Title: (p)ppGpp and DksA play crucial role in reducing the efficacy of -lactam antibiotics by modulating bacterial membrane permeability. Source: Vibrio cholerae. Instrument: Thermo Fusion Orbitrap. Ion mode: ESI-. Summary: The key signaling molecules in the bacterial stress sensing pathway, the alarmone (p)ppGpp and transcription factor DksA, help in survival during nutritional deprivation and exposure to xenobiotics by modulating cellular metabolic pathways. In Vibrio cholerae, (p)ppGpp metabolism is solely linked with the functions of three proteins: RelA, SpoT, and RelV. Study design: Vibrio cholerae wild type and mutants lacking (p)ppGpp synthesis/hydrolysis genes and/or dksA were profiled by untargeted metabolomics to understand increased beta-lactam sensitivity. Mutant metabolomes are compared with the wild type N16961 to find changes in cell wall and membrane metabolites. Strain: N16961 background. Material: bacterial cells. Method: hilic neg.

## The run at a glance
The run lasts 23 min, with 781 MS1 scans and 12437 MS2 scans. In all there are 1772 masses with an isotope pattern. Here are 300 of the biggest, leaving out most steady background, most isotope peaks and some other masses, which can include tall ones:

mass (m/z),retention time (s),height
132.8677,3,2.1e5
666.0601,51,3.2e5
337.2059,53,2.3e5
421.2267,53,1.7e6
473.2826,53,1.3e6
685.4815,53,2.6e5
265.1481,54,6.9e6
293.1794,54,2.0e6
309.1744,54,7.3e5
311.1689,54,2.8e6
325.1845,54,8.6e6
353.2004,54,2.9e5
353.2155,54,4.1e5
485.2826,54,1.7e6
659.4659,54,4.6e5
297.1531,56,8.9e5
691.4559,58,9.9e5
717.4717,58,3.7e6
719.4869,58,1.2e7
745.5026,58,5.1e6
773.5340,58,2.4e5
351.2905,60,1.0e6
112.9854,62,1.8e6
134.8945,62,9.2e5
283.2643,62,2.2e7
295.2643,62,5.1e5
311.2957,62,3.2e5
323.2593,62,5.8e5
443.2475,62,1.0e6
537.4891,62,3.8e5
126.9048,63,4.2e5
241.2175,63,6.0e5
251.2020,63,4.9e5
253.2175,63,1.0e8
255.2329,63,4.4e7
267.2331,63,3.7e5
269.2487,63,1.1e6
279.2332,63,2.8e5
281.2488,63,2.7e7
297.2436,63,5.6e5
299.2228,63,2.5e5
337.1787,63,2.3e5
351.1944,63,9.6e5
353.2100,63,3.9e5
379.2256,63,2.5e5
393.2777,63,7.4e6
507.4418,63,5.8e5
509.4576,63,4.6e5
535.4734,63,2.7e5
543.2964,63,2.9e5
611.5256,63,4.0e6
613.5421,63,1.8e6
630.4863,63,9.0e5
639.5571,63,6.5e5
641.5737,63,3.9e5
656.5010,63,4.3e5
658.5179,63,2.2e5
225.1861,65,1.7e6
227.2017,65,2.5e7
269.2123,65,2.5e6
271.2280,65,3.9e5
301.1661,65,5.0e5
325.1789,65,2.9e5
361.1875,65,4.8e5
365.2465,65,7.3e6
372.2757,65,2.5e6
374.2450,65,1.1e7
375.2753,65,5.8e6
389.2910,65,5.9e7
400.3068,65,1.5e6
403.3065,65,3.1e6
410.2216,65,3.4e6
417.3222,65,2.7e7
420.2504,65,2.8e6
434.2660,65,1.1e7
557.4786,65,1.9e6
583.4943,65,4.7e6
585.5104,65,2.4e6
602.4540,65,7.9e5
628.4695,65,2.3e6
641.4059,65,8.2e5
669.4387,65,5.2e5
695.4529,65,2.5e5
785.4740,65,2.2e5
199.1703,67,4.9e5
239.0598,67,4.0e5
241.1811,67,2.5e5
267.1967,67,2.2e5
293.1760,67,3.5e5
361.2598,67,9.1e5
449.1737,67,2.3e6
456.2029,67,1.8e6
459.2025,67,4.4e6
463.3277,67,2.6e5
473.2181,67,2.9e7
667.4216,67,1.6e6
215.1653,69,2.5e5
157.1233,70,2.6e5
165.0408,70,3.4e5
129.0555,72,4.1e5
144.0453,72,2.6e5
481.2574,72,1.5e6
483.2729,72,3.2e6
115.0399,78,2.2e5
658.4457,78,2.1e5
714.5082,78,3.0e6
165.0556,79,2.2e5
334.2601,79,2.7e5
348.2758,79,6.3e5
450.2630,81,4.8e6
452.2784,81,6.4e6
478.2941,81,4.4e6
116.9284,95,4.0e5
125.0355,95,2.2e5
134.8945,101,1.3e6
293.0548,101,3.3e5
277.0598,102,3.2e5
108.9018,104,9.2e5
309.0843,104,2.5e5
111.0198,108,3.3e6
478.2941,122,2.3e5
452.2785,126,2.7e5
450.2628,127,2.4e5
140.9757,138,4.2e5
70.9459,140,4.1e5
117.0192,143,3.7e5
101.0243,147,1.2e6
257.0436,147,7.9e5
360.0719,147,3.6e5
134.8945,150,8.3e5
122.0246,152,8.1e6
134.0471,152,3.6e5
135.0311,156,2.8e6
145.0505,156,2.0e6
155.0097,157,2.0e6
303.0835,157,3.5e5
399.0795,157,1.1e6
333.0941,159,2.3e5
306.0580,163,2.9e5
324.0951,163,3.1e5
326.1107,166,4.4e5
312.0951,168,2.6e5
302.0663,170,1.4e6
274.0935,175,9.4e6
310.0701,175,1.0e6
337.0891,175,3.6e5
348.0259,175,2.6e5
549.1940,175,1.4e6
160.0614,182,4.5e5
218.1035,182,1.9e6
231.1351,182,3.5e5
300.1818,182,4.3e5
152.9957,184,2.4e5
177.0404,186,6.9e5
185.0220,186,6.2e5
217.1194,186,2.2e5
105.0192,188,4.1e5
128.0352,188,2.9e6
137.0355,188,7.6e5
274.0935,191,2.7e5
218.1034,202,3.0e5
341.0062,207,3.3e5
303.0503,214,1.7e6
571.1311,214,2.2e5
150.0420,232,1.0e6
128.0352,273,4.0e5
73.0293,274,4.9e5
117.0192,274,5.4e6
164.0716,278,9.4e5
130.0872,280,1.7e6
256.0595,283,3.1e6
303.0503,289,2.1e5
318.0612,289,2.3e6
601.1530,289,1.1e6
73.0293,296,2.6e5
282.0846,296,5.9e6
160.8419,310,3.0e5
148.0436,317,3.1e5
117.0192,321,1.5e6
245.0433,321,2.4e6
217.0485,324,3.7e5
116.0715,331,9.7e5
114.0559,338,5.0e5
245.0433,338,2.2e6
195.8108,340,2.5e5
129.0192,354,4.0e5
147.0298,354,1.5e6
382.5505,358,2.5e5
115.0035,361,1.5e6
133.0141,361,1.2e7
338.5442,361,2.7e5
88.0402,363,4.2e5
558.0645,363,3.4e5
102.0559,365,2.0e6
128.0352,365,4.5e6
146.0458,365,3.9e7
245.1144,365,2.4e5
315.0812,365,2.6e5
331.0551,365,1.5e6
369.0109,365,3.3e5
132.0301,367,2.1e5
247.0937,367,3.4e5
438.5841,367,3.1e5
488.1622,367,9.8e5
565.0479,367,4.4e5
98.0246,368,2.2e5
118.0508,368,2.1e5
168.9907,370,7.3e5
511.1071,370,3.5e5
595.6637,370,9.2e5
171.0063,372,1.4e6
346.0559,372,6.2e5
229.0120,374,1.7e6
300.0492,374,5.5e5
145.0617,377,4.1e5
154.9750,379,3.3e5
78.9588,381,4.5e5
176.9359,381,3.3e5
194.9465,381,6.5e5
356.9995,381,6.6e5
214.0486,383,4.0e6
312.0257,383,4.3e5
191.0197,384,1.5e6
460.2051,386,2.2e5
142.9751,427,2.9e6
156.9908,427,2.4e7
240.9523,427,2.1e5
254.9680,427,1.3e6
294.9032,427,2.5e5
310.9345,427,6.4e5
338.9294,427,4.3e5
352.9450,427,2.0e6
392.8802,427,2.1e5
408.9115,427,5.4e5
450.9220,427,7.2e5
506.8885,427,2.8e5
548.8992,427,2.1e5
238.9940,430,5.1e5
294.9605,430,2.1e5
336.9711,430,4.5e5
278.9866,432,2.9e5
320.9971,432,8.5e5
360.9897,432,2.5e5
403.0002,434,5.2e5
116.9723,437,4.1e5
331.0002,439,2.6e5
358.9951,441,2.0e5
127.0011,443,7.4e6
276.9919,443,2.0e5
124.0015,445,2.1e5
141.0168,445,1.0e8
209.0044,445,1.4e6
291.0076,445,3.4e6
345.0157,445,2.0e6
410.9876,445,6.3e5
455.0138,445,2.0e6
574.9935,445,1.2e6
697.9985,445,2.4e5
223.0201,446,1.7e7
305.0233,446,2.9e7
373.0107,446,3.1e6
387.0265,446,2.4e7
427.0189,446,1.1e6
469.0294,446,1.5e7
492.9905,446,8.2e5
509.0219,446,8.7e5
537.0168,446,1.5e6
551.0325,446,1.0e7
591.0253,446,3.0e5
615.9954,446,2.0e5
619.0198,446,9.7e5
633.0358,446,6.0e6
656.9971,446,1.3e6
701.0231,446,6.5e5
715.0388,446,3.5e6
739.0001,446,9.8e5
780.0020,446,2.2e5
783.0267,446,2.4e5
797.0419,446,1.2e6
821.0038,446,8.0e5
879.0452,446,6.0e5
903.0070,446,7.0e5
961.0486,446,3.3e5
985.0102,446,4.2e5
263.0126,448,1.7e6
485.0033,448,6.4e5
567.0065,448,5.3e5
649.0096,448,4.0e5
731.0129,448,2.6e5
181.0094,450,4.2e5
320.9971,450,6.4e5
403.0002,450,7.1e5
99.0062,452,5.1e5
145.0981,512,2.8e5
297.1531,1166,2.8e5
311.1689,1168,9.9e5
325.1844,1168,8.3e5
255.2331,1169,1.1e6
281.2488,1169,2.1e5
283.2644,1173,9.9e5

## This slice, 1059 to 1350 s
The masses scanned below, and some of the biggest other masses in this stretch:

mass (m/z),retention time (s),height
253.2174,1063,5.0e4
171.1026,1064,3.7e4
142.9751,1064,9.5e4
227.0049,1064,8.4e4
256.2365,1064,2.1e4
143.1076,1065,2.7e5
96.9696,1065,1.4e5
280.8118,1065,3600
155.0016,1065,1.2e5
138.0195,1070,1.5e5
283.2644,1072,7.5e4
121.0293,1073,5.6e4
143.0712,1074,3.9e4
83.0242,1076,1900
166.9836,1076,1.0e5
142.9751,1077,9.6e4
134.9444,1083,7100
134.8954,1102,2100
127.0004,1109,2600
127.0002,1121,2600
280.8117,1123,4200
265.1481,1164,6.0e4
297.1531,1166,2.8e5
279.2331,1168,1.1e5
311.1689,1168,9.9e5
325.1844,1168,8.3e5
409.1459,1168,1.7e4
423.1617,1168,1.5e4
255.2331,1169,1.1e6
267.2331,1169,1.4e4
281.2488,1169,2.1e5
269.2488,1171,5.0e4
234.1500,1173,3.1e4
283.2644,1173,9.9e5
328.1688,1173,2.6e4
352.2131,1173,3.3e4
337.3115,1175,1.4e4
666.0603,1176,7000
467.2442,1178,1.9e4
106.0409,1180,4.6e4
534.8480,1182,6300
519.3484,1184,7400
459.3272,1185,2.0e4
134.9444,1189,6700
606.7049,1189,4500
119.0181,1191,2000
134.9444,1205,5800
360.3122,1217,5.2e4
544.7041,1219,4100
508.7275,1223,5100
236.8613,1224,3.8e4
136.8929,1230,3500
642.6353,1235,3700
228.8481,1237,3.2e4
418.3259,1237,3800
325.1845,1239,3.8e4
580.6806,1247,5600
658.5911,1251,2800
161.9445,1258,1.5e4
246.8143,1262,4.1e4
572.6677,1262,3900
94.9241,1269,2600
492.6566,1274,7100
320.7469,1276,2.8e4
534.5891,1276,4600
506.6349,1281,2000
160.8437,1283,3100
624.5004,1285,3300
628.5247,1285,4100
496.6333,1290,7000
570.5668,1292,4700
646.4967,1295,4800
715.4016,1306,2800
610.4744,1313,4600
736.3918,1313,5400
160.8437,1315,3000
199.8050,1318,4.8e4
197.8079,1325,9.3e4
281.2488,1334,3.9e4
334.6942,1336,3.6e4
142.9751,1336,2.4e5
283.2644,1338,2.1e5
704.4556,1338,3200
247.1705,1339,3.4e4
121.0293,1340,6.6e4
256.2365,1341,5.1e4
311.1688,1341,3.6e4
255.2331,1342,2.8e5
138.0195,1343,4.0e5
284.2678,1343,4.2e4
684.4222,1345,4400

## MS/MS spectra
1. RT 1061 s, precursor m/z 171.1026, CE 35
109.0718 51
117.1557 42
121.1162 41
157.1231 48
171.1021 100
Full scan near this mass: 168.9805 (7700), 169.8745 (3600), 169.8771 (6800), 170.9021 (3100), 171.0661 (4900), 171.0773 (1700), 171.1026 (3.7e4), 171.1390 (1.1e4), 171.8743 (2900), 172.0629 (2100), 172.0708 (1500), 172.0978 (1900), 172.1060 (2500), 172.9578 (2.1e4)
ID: Ion formula probably C9H15O3-. Much of the strong signal is not assigned to this ion.

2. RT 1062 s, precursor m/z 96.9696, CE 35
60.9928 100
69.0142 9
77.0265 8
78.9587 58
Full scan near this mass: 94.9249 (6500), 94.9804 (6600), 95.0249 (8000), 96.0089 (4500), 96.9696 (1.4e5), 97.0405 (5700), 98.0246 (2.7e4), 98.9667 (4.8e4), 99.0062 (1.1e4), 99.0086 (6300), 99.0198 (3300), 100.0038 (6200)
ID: Ion formula probably CH2ClO3-. A better scan would help confirm this.
Peaks: 60.9928 CHO3- (HCl lost); 78.9587 CClO2- (H2O lost)

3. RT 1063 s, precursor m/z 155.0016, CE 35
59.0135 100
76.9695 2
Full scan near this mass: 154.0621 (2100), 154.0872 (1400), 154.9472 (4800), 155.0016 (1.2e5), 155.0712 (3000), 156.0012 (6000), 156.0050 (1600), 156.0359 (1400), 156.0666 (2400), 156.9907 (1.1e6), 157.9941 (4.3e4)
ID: Ion formula probably C3H7O5S-. This spectrum alone may not be enough to confirm it.
Peaks: 59.0135 C2H3O2- (CH4O3S lost)
Structure candidates for C3H8O5S [M-H]-, most likely first: LLQ, O=S(=O)(O)CC(O)CO, p=45%; 2,2-dihydroxypropane-1-sulfonic acid, CC(O)(O)CS(=O)(=O)O, p=3%; not listed, p=52%

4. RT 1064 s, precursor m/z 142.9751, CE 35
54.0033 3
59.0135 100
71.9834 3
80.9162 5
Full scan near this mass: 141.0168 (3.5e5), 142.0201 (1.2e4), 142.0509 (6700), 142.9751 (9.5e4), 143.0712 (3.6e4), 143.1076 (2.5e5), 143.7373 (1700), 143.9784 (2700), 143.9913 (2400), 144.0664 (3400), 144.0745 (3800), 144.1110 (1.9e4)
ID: Ion formula probably C2H4ClO5-. Another ion of the same compound would help confirm this. The spectrum may be mixed.

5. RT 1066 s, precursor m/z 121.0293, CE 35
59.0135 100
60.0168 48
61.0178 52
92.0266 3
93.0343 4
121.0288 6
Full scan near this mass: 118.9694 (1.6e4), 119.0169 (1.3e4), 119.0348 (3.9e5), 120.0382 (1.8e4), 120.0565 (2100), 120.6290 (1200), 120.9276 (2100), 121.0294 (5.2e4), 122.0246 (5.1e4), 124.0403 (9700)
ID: Ion C7H5O2-, likely [M-H]- of C7H6O2; structure open.

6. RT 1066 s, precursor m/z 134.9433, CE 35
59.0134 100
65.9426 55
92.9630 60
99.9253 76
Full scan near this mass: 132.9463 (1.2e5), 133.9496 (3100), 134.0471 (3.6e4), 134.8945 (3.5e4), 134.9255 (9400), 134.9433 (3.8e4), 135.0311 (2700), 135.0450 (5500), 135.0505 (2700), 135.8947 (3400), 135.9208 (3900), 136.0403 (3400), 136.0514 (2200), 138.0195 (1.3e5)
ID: Likely inorganic or metal-containing ion. The spectrum may be mixed.

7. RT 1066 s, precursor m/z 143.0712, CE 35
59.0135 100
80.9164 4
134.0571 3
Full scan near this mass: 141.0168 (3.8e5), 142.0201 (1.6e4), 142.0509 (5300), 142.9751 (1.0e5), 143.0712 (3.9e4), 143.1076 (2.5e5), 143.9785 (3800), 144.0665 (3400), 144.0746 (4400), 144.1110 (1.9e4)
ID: Ion C7H11O3-, likely [M-H]- of C7H12O3; structure open. The spectrum may be mixed.
Peaks: 59.0135 C2H3O2- (C5H8O lost)

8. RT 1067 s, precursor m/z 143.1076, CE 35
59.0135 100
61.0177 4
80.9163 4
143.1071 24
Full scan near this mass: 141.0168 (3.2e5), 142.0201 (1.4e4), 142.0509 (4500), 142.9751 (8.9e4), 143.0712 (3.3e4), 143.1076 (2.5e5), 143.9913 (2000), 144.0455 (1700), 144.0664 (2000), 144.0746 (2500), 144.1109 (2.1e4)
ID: Ion C8H15O2-, likely [M-H]- of C8H16O2; structure open.
Peaks: 59.0135 C2H3O2- (C6H12 lost); 143.1071 precursor
Structure candidates for C8H16O2 [M-H]-, most likely first: octanoate, CCCCCCCC(=O)O, p=27%; Hexyl acetate, CCCCCCOC(C)=O, p=6%; not listed, p=67%

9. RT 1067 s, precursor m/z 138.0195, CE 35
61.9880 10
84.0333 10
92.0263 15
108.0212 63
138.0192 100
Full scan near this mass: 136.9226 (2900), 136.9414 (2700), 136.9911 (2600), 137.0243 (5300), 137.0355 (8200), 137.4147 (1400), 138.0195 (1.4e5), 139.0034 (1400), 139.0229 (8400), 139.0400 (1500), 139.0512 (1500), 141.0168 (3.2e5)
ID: Ion formula C6H4NO3-; adduct and structure open.

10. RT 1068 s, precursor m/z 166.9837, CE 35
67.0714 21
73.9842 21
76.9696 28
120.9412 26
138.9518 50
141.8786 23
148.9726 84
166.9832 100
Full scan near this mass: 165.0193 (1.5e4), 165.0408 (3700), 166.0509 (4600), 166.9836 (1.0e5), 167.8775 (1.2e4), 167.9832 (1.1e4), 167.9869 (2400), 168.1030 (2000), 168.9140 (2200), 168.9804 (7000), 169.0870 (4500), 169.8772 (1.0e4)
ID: Likely inorganic or metal-containing ion.

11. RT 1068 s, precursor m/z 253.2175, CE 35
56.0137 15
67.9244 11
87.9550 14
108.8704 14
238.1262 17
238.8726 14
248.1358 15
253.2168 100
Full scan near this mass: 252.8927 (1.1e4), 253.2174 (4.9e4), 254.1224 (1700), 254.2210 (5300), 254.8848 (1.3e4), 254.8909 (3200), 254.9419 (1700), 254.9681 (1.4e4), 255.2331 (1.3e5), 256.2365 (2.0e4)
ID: Ion formula probably C16H29O2-.

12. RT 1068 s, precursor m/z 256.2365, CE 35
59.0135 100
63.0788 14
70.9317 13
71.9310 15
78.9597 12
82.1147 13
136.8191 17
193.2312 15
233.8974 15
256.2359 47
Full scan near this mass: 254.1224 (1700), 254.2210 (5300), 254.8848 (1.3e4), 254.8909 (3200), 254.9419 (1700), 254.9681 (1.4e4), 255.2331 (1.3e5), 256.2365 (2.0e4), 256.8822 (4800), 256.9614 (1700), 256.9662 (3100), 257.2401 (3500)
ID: Ion formula C16H31O2-; adduct and structure open. The selected precursor is its M+1 isotope peak.

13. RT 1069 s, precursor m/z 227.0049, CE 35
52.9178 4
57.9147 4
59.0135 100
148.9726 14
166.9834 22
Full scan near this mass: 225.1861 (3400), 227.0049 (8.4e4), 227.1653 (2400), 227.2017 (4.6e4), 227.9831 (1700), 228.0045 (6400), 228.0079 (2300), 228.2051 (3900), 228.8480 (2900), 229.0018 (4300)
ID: Losses from the precursor: C2H4O2 to 166.9834. Formula candidates: C6H11O5S2-, score 0.36.

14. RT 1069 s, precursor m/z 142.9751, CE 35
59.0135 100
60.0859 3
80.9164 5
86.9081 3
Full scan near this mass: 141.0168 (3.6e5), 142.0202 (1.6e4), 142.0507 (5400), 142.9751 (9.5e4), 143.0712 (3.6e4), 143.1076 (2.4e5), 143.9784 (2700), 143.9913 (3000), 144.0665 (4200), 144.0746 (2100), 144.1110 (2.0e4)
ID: Ion formula probably C2H4ClO5-. Another ion of the same compound would help confirm this. The spectrum may be mixed.

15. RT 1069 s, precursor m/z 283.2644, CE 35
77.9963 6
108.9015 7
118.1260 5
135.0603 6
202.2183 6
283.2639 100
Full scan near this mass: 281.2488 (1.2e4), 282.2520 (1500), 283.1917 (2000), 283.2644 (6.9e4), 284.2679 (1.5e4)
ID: Ion formula probably C18H35O2-.

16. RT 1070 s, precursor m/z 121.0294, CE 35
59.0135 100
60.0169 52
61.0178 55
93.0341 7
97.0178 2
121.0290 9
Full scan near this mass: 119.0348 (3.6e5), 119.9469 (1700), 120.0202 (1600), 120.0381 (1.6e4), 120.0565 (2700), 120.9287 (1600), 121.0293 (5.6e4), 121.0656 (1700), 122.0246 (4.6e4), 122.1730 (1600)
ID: Ion C7H5O2-, likely [M-H]- of C7H6O2; structure open. Much of the strong signal is not assigned to this ion.

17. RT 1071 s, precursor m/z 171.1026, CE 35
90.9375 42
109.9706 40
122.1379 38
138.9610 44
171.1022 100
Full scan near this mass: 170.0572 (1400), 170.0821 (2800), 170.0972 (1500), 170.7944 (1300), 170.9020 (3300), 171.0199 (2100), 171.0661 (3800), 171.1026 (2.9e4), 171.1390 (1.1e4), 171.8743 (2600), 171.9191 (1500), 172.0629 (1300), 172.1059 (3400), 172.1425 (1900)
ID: Ion formula probably C9H15O3-. Much of the strong signal is not assigned to this ion.

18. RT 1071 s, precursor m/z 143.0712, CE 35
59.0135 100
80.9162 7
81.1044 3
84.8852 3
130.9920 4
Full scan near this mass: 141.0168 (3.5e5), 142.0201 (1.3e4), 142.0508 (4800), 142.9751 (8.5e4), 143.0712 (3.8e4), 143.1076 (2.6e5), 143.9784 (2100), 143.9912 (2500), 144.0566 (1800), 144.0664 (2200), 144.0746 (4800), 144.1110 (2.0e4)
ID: Ion C7H11O3-, likely [M-H]- of C7H12O3; structure open. The spectrum may be mixed.
Peaks: 59.0135 C2H3O2- (C5H8O lost)

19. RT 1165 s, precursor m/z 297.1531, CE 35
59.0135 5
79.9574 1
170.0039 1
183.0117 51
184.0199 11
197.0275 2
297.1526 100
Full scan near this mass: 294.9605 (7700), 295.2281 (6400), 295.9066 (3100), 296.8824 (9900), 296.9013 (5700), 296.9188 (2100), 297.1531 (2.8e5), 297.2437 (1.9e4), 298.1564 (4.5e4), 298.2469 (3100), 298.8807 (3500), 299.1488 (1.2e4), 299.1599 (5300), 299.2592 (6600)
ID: Ion C16H25O3S-, likely [M-H]- of C16H26O3S; structure open. Likely class: Benzene and substituted derivatives.
Peaks: 59.0135 C2H3O2-; 183.0117 C8H7O3S-; 184.0199 C8H8O3S-•; 297.1526 precursor
Structure candidates for C16H26O3S [M-H]-, most likely first: 4-decan-3-ylbenzenesulfonic acid, CCCCCCCC(CC)c1ccc(S(=O)(=O)O)cc1, p=9%; 4-decan-2-ylbenzenesulfonic acid, CCCCCCCCC(C)c1ccc(S(=O)(=O)O)cc1, p=7%; 4-decylbenzenesulfonic acid, CCCCCCCCCCc1ccc(S(=O)(=O)O)cc1, p=5%; 4-decan-5-ylbenzenesulfonic acid, CCCCCC(CCCC)c1ccc(S(=O)(=O)O)cc1, p=4%; C10-LAS, CCCCCCC(CCC)c1ccc(S(=O)(=O)O)cc1, p=4%; not listed, p=71%

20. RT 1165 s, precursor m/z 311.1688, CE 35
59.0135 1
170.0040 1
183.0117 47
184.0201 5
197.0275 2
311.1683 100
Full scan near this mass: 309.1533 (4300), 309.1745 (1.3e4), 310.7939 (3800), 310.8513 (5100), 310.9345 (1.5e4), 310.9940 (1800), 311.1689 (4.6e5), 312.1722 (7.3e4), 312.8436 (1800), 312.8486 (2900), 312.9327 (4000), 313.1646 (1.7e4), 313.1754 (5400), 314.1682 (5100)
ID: Ion C17H27O3S-, likely [M-H]- of C17H28O3S; structure open. Likely class: Benzene and substituted derivatives.
Peaks: 183.0117 C8H7O3S-; 311.1683 precursor
Structure candidates for C17H28O3S [M-H]-, most likely first: 4-undecan-3-ylbenzenesulfonic acid, CCCCCCCCC(CC)c1ccc(S(=O)(=O)O)cc1, p=13%; 4-undecan-6-ylbenzenesulfonic acid, CCCCCC(CCCCC)c1ccc(S(=O)(=O)O)cc1, p=11%; C11-LAS, CCCCCCC(CCCC)c1ccc(S(=O)(=O)O)cc1, p=7%; 4-undecan-2-ylbenzenesulfonic acid, CCCCCCCCCC(C)c1ccc(S(=O)(=O)O)cc1, p=7%; not listed, p=62%

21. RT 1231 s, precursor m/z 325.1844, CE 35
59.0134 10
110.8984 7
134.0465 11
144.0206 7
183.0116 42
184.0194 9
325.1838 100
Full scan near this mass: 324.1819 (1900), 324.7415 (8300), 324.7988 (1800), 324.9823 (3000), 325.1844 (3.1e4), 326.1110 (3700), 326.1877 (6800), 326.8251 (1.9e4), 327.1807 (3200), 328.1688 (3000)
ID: Ion C18H29O3S-, likely [M-H]- of C18H30O3S; structure open. Likely class: Benzene and substituted derivatives.
Peaks: 59.0134 C2H3O2-; 183.0116 C8H7O3S-; 184.0194 C8H8O3S-•; 325.1838 precursor
Structure candidates for C18H30O3S [M-H]-, most likely first: 4-dodecan-3-ylbenzenesulfonic acid, CCCCCCCCCC(CC)c1ccc(S(=O)(=O)O)cc1, p=17%; 4-dodecan-2-ylbenzenesulfonic acid, CCCCCCCCCCC(C)c1ccc(S(=O)(=O)O)cc1, p=11%; Dodecylbenzenesulfonic acid, CCCCCCCCCCCCc1ccc(S(=O)(=O)O)cc1, p=11%; 4-dodecan-4-ylbenzenesulfonic acid, CCCCCCCCC(CCC)c1ccc(S(=O)(=O)O)cc1, p=4%; 4-dodecan-5-ylbenzenesulfonic acid, CCCCCCCC(CCCC)c1ccc(S(=O)(=O)O)cc1, p=3%; not listed, p=54%

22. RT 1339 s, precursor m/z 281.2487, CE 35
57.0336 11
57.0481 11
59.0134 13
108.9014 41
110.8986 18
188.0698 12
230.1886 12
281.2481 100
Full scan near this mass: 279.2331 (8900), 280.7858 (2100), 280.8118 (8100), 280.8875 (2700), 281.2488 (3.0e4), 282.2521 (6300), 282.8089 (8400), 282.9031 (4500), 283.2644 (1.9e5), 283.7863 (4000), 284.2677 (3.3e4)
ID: Ion formula probably C18H33O2-.

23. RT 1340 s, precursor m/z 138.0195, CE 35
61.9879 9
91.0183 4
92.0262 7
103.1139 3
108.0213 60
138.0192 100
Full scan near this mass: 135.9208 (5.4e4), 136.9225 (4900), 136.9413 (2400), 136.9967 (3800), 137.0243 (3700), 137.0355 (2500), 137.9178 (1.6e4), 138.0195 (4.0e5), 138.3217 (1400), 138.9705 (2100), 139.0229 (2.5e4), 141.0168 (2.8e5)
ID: Ion formula C6H4NO3-; adduct and structure open.

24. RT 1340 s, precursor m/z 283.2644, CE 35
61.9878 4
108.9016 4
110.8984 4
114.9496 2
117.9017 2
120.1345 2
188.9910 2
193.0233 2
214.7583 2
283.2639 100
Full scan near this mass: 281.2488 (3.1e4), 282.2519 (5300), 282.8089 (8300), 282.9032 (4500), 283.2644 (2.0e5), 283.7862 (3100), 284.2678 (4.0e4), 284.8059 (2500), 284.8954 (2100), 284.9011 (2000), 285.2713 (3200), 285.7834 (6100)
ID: Ion formula probably C18H35O2-.

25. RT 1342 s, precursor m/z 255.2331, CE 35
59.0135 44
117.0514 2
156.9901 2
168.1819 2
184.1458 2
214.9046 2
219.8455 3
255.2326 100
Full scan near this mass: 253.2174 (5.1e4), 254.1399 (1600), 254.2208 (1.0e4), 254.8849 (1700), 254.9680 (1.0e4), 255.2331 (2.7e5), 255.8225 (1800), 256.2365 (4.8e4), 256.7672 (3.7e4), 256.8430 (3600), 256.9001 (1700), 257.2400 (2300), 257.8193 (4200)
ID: Tentatively Palmitic acid, CCCCCCCCCCCCCCCC(=O)O or a related isomer (C16H32O2, [M-H]-).
Peaks: 59.0135 C2H3O2-; 255.2326 precursor
Structure candidates for C16H32O2 [M-H]-, most likely first: Palmitic acid, CCCCCCCCCCCCCCCC(=O)O, p=27%; not listed, p=73%

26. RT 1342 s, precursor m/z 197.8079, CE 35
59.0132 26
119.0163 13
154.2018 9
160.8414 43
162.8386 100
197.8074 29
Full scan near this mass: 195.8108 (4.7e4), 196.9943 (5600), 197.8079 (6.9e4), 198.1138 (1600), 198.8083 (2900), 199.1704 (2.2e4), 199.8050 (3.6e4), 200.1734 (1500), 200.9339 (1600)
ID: Likely inorganic or metal-containing ion.

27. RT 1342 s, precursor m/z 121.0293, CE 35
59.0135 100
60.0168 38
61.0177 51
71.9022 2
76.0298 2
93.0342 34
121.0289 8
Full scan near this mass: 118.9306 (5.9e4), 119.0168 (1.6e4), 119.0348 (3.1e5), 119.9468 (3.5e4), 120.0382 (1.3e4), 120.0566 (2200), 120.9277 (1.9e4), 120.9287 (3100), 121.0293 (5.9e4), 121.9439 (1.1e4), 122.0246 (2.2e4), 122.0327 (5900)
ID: Ion C7H5O2-, likely [M-H]- of C7H6O2; structure open.

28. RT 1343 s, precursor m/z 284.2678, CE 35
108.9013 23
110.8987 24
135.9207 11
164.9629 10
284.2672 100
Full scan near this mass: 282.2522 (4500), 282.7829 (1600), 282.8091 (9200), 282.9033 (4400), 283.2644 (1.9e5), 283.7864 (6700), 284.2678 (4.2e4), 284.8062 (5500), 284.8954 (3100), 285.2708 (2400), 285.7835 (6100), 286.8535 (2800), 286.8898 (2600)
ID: Ion formula probably C18H35O2-. The selected precursor is its M+1 isotope peak.

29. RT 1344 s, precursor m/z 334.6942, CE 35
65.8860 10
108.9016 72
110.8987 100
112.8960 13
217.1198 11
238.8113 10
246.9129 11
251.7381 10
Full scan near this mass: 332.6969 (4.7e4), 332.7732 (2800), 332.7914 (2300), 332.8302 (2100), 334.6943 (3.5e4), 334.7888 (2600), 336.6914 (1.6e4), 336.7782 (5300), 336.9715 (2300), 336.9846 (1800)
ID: Likely inorganic or metal-containing ion.

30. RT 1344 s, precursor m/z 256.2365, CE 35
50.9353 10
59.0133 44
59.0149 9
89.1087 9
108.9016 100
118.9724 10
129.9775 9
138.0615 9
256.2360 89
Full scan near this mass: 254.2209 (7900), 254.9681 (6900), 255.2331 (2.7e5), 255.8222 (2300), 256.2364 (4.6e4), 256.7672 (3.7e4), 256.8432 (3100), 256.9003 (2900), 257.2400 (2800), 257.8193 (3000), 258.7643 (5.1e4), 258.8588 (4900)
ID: Ion formula C16H31O2-; adduct and structure open. The selected precursor is its M+1 isotope peak.

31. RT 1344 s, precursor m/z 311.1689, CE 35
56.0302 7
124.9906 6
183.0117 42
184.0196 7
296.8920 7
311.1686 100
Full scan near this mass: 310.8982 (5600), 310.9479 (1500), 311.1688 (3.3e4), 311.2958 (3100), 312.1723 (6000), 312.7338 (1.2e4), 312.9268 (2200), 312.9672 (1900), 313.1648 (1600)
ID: Ion C17H27O3S-, likely [M-H]- of C17H28O3S; structure open. Likely class: Benzene and substituted derivatives.
Peaks: 183.0117 C8H7O3S-; 184.0196 C8H8O3S-•; 311.1686 precursor
Structure candidates for C17H28O3S [M-H]-, most likely first: 4-undecan-3-ylbenzenesulfonic acid, CCCCCCCCC(CC)c1ccc(S(=O)(=O)O)cc1, p=26%; C11-LAS, CCCCCCC(CCCC)c1ccc(S(=O)(=O)O)cc1, p=22%; 4-undecylbenzenesulfonic acid, CCCCCCCCCCCc1ccc(S(=O)(=O)O)cc1, p=12%; 4-undecan-2-ylbenzenesulfonic acid, CCCCCCCCCC(C)c1ccc(S(=O)(=O)O)cc1, p=5%; not listed, p=35%

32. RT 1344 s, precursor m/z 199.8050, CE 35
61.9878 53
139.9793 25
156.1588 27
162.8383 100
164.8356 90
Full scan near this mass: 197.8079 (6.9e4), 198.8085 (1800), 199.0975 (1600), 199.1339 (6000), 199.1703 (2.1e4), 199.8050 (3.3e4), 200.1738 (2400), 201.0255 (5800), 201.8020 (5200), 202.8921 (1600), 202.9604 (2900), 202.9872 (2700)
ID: Likely inorganic or metal-containing ion.

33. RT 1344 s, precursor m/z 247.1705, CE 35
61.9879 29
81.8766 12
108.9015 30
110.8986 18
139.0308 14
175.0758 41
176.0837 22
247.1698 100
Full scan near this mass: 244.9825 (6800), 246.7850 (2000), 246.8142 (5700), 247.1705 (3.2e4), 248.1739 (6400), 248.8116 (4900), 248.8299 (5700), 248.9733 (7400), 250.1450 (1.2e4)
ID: Ion formula probably C16H23O2-.

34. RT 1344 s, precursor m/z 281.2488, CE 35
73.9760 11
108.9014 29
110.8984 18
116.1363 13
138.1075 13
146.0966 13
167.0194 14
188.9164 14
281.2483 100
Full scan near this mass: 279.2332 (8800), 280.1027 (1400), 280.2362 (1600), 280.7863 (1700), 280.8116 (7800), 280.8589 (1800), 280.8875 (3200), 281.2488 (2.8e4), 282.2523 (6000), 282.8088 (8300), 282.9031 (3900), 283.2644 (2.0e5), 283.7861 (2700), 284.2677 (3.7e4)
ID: Ion formula probably C18H33O2-. Much of the strong signal is not assigned to this ion.

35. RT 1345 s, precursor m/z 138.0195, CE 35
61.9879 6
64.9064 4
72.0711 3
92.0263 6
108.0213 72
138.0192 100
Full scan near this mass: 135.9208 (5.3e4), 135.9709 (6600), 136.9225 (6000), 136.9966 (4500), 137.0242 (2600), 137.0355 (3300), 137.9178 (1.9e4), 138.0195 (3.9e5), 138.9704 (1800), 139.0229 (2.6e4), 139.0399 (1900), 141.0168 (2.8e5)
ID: Ion C6H4NO3-, likely [M-H]- of C6H5NO3; structure open.

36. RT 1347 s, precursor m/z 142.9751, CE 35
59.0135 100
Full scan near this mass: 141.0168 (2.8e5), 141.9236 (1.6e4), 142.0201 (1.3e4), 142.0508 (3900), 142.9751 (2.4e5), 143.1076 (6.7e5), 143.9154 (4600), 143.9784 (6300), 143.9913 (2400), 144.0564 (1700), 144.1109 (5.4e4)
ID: Ion formula probably C2H4ClO5-. Another ion of the same compound would help confirm this. The spectrum may be mixed.

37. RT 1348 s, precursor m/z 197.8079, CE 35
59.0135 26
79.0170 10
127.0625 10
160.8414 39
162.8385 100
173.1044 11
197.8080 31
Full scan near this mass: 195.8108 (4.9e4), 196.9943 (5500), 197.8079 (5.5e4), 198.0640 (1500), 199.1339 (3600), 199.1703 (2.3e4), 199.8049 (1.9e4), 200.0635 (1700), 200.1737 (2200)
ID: Likely inorganic or metal-containing ion.

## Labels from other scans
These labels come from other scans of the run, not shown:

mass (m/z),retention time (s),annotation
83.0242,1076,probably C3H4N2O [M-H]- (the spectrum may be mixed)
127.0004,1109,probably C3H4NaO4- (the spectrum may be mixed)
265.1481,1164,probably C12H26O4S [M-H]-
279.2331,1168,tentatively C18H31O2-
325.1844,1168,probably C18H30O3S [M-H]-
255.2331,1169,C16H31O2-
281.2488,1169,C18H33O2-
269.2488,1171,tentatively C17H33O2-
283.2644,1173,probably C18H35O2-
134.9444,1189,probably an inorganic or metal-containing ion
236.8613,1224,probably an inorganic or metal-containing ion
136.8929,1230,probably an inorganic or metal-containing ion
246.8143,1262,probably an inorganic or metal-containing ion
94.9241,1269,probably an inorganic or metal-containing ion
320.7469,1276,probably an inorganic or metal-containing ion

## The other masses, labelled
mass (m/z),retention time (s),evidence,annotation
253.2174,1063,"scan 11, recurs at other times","tentatively C16H29O2- (perhaps background, or a peak's tail)"
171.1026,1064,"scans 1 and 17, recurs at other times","tentatively C9H15O3- (the spectrum may be mixed) (perhaps background, or a peak's tail)"
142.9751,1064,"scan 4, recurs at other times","tentatively C2H4ClO5- (the spectrum may be mixed) (perhaps background, or a peak's tail)"
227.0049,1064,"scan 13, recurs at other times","unknown (perhaps background, or a peak's tail)"
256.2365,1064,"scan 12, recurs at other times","perhaps an isotope peak of C16H31O2- (perhaps background, or a peak's tail)"
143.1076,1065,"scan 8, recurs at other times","probably C8H16O2 [M-H]- (perhaps background, or a peak's tail)"
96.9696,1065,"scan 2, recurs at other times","tentatively CH2ClO3- (perhaps background, or a peak's tail)"
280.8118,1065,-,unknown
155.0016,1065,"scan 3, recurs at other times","tentatively C3H7O5S- (perhaps background, or a peak's tail)"
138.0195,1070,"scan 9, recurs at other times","probably C6H4NO3- (perhaps background, or a peak's tail)"
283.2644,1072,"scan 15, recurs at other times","tentatively C18H35O2- (perhaps background, or a peak's tail)"
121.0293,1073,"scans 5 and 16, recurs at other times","probably C7H6O2 [M-H]- (perhaps background, or a peak's tail)"
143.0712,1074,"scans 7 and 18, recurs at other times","probably C7H12O3 [M-H]- (the spectrum may be mixed) (perhaps background, or a peak's tail)"
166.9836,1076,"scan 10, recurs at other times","probably an inorganic or metal-containing ion (perhaps background, or a peak's tail)"
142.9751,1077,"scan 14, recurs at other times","tentatively C2H4ClO5- (the spectrum may be mixed) (perhaps background, or a peak's tail)"
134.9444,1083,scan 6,probably an inorganic or metal-containing ion
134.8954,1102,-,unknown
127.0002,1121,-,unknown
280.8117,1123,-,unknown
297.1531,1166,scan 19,probably C16H26O3S [M-H]-
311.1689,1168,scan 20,probably C17H28O3S [M-H]-
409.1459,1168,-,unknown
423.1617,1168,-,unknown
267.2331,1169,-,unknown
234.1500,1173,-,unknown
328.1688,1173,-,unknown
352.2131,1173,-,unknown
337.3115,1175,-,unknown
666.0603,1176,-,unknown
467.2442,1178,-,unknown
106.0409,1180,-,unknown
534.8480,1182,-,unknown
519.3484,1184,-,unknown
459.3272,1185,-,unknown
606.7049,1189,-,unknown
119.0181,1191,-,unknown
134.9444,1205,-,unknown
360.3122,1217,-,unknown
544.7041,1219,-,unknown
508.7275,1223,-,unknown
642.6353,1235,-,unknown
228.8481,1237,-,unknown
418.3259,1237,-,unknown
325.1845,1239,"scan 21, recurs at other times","probably C18H30O3S [M-H]- (perhaps background, or a peak's tail)"
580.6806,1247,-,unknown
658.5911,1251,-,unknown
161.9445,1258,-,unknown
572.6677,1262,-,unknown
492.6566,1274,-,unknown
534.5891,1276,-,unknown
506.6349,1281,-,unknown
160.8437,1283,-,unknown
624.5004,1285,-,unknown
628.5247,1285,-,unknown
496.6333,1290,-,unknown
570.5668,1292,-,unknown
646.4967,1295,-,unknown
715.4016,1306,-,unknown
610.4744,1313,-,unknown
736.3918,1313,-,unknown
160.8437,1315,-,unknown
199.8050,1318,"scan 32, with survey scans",probably an isotope peak of 197.8079
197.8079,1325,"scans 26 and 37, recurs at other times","probably an inorganic or metal-containing ion (perhaps background, or a peak's tail)"
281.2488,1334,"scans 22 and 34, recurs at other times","tentatively C18H33O2- (perhaps background, or a peak's tail)"
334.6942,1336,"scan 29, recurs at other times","probably an inorganic or metal-containing ion (perhaps background, or a peak's tail)"
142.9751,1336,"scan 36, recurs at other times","tentatively C2H4ClO5- (the spectrum may be mixed) (perhaps background, or a peak's tail)"
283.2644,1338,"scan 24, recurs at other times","tentatively C18H35O2- (perhaps background, or a peak's tail)"
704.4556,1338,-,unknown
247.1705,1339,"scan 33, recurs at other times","tentatively C16H23O2- (perhaps background, or a peak's tail)"
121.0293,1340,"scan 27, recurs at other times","probably C7H6O2 [M-H]- (perhaps background, or a peak's tail)"
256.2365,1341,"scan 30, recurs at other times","perhaps an isotope peak of C16H31O2- (perhaps background, or a peak's tail)"
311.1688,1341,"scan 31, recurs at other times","probably C17H28O3S [M-H]- (perhaps background, or a peak's tail)"
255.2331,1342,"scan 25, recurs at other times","tentatively Palmitic acid or an isomer, C16H32O2 [M-H]- (perhaps background, or a peak's tail)"
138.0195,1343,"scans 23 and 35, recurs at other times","probably C6H5NO3 [M-H]- (perhaps background, or a peak's tail)"
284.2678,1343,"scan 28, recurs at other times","perhaps an isotope peak of C18H35O2- (perhaps background, or a peak's tail)"
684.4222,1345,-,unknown